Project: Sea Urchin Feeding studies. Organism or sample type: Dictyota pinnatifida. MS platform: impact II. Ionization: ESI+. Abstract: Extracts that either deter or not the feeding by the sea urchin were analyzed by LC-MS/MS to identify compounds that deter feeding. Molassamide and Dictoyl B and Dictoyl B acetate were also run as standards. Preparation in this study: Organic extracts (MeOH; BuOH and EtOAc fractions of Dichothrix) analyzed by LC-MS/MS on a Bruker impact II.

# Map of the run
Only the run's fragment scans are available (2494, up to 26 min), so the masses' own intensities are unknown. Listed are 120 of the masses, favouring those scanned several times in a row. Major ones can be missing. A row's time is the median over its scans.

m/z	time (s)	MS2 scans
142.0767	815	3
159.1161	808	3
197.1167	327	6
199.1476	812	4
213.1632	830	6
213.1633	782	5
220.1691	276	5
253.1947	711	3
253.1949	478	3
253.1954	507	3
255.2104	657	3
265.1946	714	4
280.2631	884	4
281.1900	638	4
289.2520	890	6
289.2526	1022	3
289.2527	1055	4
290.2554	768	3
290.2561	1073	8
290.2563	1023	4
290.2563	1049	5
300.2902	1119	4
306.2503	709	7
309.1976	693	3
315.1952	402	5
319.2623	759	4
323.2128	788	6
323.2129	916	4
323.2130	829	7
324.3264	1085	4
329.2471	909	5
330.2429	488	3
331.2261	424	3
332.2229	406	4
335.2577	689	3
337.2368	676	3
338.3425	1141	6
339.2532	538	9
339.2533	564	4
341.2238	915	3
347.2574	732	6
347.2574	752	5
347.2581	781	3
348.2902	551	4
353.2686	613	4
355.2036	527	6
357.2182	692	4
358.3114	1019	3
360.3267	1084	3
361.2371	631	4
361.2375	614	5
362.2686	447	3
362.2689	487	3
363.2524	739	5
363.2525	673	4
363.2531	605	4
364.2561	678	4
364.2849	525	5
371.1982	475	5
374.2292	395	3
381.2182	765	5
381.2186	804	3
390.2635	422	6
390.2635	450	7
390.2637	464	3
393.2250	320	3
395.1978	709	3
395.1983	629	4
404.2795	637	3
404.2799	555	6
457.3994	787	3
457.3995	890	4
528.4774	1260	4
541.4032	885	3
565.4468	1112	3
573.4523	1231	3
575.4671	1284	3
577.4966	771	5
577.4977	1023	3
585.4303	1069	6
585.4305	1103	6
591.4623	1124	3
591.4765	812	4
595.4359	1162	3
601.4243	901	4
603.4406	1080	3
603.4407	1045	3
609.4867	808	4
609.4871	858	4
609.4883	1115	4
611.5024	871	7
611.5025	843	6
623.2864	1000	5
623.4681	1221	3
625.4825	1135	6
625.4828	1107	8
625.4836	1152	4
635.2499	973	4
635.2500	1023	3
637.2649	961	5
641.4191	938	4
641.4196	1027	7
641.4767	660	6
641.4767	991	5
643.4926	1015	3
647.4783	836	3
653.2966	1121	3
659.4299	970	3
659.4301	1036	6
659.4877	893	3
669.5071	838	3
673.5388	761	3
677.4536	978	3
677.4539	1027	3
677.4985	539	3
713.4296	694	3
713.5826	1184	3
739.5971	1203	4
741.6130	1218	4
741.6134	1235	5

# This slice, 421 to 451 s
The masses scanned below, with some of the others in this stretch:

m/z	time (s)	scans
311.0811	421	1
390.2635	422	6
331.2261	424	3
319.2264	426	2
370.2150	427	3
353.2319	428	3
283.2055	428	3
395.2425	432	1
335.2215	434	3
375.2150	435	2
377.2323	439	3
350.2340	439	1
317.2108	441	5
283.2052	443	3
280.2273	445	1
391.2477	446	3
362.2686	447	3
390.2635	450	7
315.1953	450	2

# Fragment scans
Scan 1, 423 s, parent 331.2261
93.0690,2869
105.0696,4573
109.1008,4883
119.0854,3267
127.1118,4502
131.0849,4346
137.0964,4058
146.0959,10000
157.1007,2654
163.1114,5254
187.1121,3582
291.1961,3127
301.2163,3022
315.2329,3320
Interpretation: Ion formula probably C21H31O3+. (p = 0.63).
Fragment ions: m/z 93.0690 C7H9+; m/z 105.0696 C8H9+; m/z 109.1008 C8H13+; m/z 119.0854 C9H11+; m/z 137.0964 C9H13O+; m/z 163.1114 C11H15O+; m/z 187.1121 C13H15O+; m/z 291.1961 C18H27O3+; m/z 301.2163 C20H29O2+

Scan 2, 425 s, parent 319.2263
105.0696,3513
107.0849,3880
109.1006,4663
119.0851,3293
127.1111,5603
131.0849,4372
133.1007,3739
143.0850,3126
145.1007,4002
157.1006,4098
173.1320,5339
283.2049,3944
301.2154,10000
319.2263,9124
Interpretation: The ion is C20H31O3+. (p = 0.99).
Fragment ions: m/z 105.0696 C8H9+; m/z 107.0849 C8H11+; m/z 109.1006 C8H13+; m/z 119.0851 C9H11+; m/z 283.2049 C20H27O+; m/z 301.2154 C20H29O2+; m/z 319.2263 precursor

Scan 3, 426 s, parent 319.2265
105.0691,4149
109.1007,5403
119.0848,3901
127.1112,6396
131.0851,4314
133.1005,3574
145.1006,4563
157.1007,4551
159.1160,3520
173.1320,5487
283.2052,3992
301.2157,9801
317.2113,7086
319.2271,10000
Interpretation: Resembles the [M+H]+ spectrum of pregnenolone (CC(=O)C1CCC2C3CC=C4CC(O)CCC4(C)C3CCC12C, m/z 317.2475); the precursor differs by +O -CH2. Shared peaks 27, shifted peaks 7. Ion C20H31O3+, neutral C20H30O3. The formula is firmer than the structure.
Fragment ions: m/z 105.0691 C8H9+; m/z 109.1007 C8H13+; m/z 119.0848 C9H11+; m/z 283.2052 C20H27O+; m/z 301.2157 C20H29O2+; m/z 319.2271 precursor

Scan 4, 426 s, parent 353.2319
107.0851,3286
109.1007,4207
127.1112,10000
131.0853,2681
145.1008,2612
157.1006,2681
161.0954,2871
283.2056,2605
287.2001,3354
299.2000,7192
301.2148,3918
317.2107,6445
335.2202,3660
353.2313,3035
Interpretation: The ion is C20H33O5+. (p = 1.00).
Fragment ions: m/z 107.0851 C8H11+; m/z 109.1007 C8H13+; m/z 161.0954 C11H13O+; m/z 287.2001 C19H27O2+; m/z 299.2000 C20H27O2+; m/z 317.2107 C20H29O3+; m/z 335.2202 C20H31O4+; m/z 353.2313 precursor

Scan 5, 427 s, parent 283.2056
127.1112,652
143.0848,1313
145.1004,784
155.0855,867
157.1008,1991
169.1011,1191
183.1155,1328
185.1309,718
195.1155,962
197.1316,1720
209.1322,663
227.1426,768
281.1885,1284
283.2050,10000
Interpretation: The ion is C20H27O+. (p = 0.99).
Fragment ions: m/z 155.0855 C12H11+; m/z 195.1155 C15H15+; m/z 209.1322 C16H17+; m/z 227.1426 C16H19O+; m/z 283.2050 precursor

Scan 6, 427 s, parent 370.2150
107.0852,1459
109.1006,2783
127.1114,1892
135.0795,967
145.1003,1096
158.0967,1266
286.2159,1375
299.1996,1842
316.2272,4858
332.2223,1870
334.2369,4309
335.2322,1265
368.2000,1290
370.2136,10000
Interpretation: Precursor loses HCl to 334.2369. Fragments with one fitting formula: 158.0967 C11H12N+, 109.1006 C8H13+, 107.0852 C8H11+. No formula scored well. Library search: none.

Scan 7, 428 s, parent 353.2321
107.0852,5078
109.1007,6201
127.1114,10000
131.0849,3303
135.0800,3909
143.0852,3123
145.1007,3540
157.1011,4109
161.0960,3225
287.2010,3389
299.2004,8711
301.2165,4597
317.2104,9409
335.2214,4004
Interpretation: The ion is C20H33O5+. (p = 1.00).
Fragment ions: m/z 107.0852 C8H11+; m/z 109.1007 C8H13+; m/z 135.0800 C9H11O+; m/z 161.0960 C11H13O+; m/z 287.2010 C19H27O2+; m/z 299.2004 C20H27O2+; m/z 317.2104 C20H29O3+; m/z 335.2214 C20H31O4+

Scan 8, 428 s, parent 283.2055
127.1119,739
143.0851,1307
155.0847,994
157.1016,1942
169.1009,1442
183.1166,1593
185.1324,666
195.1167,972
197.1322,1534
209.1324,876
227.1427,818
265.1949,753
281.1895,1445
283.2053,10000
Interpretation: The ion is C20H27O+. (p = 0.99).
Fragment ions: m/z 155.0847 C12H11+; m/z 195.1167 C15H15+; m/z 209.1324 C16H17+; m/z 227.1427 C16H19O+; m/z 265.1949 C20H25+; m/z 283.2053 precursor

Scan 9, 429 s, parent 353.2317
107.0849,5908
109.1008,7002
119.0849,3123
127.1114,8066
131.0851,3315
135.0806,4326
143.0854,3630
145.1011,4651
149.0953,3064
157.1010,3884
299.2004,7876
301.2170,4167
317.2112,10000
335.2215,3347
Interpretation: The ion is C20H33O5+. (p = 1.00).
Fragment ions: m/z 107.0849 C8H11+; m/z 109.1008 C8H13+; m/z 119.0849 C9H11+; m/z 135.0806 C9H11O+; m/z 149.0953 C10H13O+; m/z 299.2004 C20H27O2+; m/z 317.2112 C20H29O3+; m/z 335.2215 C20H31O4+

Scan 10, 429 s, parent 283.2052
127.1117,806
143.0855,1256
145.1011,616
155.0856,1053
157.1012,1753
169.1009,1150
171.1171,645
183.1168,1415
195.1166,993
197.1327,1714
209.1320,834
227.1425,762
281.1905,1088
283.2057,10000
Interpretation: The ion is C20H27O+. (p = 0.99).
Fragment ions: m/z 155.0856 C12H11+; m/z 195.1166 C15H15+; m/z 209.1320 C16H17+; m/z 227.1425 C16H19O+; m/z 283.2057 precursor

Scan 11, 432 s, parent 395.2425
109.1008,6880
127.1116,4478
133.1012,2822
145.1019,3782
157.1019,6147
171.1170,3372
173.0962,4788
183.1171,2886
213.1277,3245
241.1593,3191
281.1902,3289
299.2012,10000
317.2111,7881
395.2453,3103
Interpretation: The ion is C22H35O6+. (p = 0.98).
Fragment ions: m/z 109.1008 C8H13+; m/z 173.0962 C12H13O+; m/z 213.1277 C15H17O+; m/z 281.1902 C20H25O+; m/z 299.2012 C20H27O2+; m/z 317.2111 C20H29O3+; m/z 395.2453 precursor

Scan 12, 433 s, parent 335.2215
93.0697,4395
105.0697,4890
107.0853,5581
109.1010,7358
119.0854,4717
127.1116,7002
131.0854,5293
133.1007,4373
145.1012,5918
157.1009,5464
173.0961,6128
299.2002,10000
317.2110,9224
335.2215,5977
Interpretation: The ion is C20H31O4+. (p = 1.00).
Fragment ions: m/z 93.0697 C7H9+; m/z 105.0697 C8H9+; m/z 107.0853 C8H11+; m/z 109.1010 C8H13+; m/z 119.0854 C9H11+; m/z 173.0961 C12H13O+; m/z 299.2002 C20H27O2+; m/z 317.2110 C20H29O3+; m/z 335.2215 precursor

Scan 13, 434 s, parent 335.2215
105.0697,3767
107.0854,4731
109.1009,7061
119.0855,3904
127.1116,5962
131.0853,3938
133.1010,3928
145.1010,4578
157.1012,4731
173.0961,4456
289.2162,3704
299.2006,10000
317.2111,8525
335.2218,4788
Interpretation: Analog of Verrucarol (CC1=CC2OC3CC(O)C(C)(C2(CO)CC1)C31CO1); mass difference +68.0626, +C5H8. 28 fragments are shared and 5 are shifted. Ion C20H31O4+, neutral C20H30O4. The formula is firmer than the structure.
Fragment ions: m/z 105.0697 C8H9+; m/z 107.0854 C8H11+; m/z 109.1009 C8H13+; m/z 119.0855 C9H11+; m/z 173.0961 C12H13O+; m/z 299.2006 C20H27O2+; m/z 317.2111 C20H29O3+; m/z 335.2218 precursor

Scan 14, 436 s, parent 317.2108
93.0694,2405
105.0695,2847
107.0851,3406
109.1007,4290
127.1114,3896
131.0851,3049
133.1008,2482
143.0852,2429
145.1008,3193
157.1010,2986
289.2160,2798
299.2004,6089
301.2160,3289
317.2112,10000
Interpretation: The ion is C20H29O3+. (p = 1.00).
Fragment ions: m/z 93.0694 C7H9+; m/z 105.0695 C8H9+; m/z 107.0851 C8H11+; m/z 109.1007 C8H13+; m/z 289.2160 C19H29O2+; m/z 299.2004 C20H27O2+; m/z 317.2112 precursor

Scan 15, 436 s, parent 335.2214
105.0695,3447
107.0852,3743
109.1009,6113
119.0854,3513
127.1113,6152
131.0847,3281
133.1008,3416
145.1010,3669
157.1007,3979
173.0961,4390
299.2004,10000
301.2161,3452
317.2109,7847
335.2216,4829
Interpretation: The ion is C20H31O4+. (p = 1.00).
Fragment ions: m/z 105.0695 C8H9+; m/z 107.0852 C8H11+; m/z 109.1009 C8H13+; m/z 119.0854 C9H11+; m/z 173.0961 C12H13O+; m/z 299.2004 C20H27O2+; m/z 317.2109 C20H29O3+; m/z 335.2216 precursor

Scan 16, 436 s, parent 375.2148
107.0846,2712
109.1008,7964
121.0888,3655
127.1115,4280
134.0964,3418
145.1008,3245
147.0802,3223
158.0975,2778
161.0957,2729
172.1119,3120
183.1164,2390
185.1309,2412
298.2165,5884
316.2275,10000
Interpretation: Fragments with one fitting formula: 172.1119 C12H14N+, 134.0964 C9H12N+, 109.1008 C8H13+, 107.0846 C8H11+. No formula scored well. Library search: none.

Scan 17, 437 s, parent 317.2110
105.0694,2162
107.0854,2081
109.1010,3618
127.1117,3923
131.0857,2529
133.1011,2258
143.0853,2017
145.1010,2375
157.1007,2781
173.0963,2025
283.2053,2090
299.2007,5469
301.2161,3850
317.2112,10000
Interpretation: The ion is C20H29O3+. (p = 1.00).
Fragment ions: m/z 105.0694 C8H9+; m/z 107.0854 C8H11+; m/z 109.1010 C8H13+; m/z 173.0963 C12H13O+; m/z 299.2007 C20H27O2+; m/z 317.2112 precursor

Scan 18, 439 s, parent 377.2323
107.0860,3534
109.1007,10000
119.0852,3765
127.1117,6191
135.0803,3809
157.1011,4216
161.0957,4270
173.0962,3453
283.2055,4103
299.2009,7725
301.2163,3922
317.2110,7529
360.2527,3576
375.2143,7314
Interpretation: Likely formula C22H32O5 ([M+H]+, ion C22H33O5+). (p = 0.81).
Fragment ions: m/z 107.0860 C8H11+; m/z 109.1007 C8H13+; m/z 119.0852 C9H11+; m/z 135.0803 C9H11O+; m/z 161.0957 C11H13O+; m/z 173.0962 C12H13O+; m/z 283.2055 C20H27O+; m/z 299.2009 C20H27O2+; m/z 301.2163 C20H29O2+; m/z 317.2110 C20H29O3+

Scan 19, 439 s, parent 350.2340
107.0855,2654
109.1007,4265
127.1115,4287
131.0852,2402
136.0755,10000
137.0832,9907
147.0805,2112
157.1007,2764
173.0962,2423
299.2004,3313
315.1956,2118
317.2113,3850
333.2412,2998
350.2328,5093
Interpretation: Precursor loses H2O + NH3 to 315.1956. Fragments with one fitting formula: 136.0755 C8H10NO+, 109.1007 C8H13+, 107.0855 C8H11+. No formula scored well. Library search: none.

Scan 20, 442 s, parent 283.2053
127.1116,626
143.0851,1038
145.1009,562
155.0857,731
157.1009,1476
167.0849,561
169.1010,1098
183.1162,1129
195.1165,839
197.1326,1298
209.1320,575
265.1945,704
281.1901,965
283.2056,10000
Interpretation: The ion is C20H27O+. (p = 0.99).
Fragment ions: m/z 155.0857 C12H11+; m/z 167.0849 C13H11+; m/z 195.1165 C15H15+; m/z 209.1320 C16H17+; m/z 265.1945 C20H25+; m/z 283.2056 precursor

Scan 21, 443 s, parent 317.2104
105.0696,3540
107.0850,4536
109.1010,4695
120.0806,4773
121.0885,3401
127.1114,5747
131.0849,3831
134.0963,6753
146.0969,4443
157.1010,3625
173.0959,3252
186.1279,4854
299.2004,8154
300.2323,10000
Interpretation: Precursor loses H2O to 299.2004. Fragments with one fitting formula: 109.1010 C8H13+, 107.0850 C8H11+, 105.0696 C8H9+. No formula scored well. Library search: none.

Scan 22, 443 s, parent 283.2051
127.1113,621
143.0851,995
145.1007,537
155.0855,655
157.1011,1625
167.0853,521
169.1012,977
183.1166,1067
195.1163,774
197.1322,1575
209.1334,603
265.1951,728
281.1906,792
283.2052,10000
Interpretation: The ion is C20H27O+. (p = 0.99).
Fragment ions: m/z 155.0855 C12H11+; m/z 167.0853 C13H11+; m/z 195.1163 C15H15+; m/z 265.1951 C20H25+; m/z 283.2052 precursor

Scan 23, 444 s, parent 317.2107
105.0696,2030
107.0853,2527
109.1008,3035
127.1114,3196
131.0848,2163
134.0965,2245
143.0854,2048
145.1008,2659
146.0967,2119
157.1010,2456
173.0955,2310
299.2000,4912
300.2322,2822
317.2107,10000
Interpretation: The ion is C20H29O3+. (p = 0.99).
Fragment ions: m/z 105.0696 C8H9+; m/z 107.0853 C8H11+; m/z 109.1008 C8H13+; m/z 173.0955 C12H13O+; m/z 299.2000 C20H27O2+; m/z 317.2107 precursor

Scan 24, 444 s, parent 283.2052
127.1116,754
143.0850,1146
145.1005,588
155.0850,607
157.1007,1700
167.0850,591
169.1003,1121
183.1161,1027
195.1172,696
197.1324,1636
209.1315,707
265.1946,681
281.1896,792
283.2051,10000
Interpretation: The ion is C20H27O+. (p = 0.99).
Fragment ions: m/z 155.0850 C12H11+; m/z 167.0850 C13H11+; m/z 195.1172 C15H15+; m/z 209.1315 C16H17+; m/z 265.1946 C20H25+; m/z 283.2051 precursor

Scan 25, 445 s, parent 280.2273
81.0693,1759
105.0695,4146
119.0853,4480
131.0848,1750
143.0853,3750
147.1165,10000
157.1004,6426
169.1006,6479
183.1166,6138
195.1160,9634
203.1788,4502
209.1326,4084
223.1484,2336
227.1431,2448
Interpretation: Ion formula probably C17H30NO2+. Some main peaks are unassigned, so the spectrum may be mixed.

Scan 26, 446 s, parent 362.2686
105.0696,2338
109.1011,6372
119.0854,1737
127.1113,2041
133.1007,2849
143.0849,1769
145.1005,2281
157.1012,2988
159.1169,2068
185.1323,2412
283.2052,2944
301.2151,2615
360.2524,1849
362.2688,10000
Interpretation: The ion is C22H36NO3+. (p = 1.00).
Fragment ions: m/z 105.0696 C8H9+; m/z 109.1011 C8H13+; m/z 119.0854 C9H11+; m/z 283.2052 C20H27O+; m/z 301.2151 C20H29O2+; m/z 362.2688 precursor

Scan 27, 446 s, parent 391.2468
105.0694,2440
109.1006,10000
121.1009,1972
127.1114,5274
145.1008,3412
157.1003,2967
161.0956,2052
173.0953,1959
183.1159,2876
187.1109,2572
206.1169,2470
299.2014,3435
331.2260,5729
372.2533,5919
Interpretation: The ion is C23H35O5+. (p = 0.99).
Fragment ions: m/z 105.0694 C8H9+; m/z 109.1006 C8H13+; m/z 161.0956 C11H13O+; m/z 173.0953 C12H13O+; m/z 187.1109 C13H15O+; m/z 331.2260 C21H31O3+

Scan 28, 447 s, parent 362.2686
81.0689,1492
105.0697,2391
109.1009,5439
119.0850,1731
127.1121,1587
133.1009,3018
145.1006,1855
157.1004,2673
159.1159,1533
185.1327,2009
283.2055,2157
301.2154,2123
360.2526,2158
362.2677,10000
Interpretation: The ion is C22H36NO3+. (p = 1.00).
Fragment ions: m/z 81.0689 C6H9+; m/z 105.0697 C8H9+; m/z 109.1009 C8H13+; m/z 119.0850 C9H11+; m/z 283.2055 C20H27O+; m/z 301.2154 C20H29O2+; m/z 362.2677 precursor

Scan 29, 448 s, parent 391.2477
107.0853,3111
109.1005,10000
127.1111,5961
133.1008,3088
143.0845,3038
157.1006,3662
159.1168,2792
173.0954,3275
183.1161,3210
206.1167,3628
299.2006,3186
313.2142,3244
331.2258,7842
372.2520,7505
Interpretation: The ion is C23H35O5+. (p = 0.99).
Fragment ions: m/z 107.0853 C8H11+; m/z 109.1005 C8H13+; m/z 173.0954 C12H13O+; m/z 299.2006 C20H27O2+; m/z 313.2142 C21H29O2+; m/z 331.2258 C21H31O3+

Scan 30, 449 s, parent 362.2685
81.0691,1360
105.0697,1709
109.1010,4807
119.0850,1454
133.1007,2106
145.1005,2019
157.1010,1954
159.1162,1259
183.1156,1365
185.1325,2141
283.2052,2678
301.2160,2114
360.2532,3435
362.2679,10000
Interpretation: The ion is C22H36NO3+. (p = 1.00).
Fragment ions: m/z 81.0691 C6H9+; m/z 105.0697 C8H9+; m/z 109.1010 C8H13+; m/z 119.0850 C9H11+; m/z 283.2052 C20H27O+; m/z 301.2160 C20H29O2+; m/z 362.2679 precursor

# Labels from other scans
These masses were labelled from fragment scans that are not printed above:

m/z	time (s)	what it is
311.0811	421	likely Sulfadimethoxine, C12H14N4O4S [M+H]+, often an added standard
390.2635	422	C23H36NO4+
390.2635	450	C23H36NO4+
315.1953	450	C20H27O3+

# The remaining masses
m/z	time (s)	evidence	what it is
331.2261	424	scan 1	tentatively C21H31O3+
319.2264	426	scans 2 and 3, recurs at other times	probably C20H30O3 [M+H]+ (perhaps background, or a peak's tail)
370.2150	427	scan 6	not assigned
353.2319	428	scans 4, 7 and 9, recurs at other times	C20H33O5+ (perhaps background, or a peak's tail)
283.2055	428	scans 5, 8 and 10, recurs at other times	C20H27O+ (perhaps background, or a peak's tail)
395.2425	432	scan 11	C22H35O6+
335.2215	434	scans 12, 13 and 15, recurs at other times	C20H31O4+ (perhaps background, or a peak's tail)
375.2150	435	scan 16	not assigned
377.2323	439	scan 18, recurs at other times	probably C22H32O5 [M+H]+ (perhaps background, or a peak's tail)
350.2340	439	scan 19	not assigned
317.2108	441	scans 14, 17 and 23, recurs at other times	C20H29O3+ (perhaps background, or a peak's tail)
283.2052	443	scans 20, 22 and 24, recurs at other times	C20H27O+ (perhaps background, or a peak's tail)
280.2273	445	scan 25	tentatively C17H30NO2+ (the spectrum may be mixed)
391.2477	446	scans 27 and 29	C23H35O5+
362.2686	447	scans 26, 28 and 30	C22H36NO3+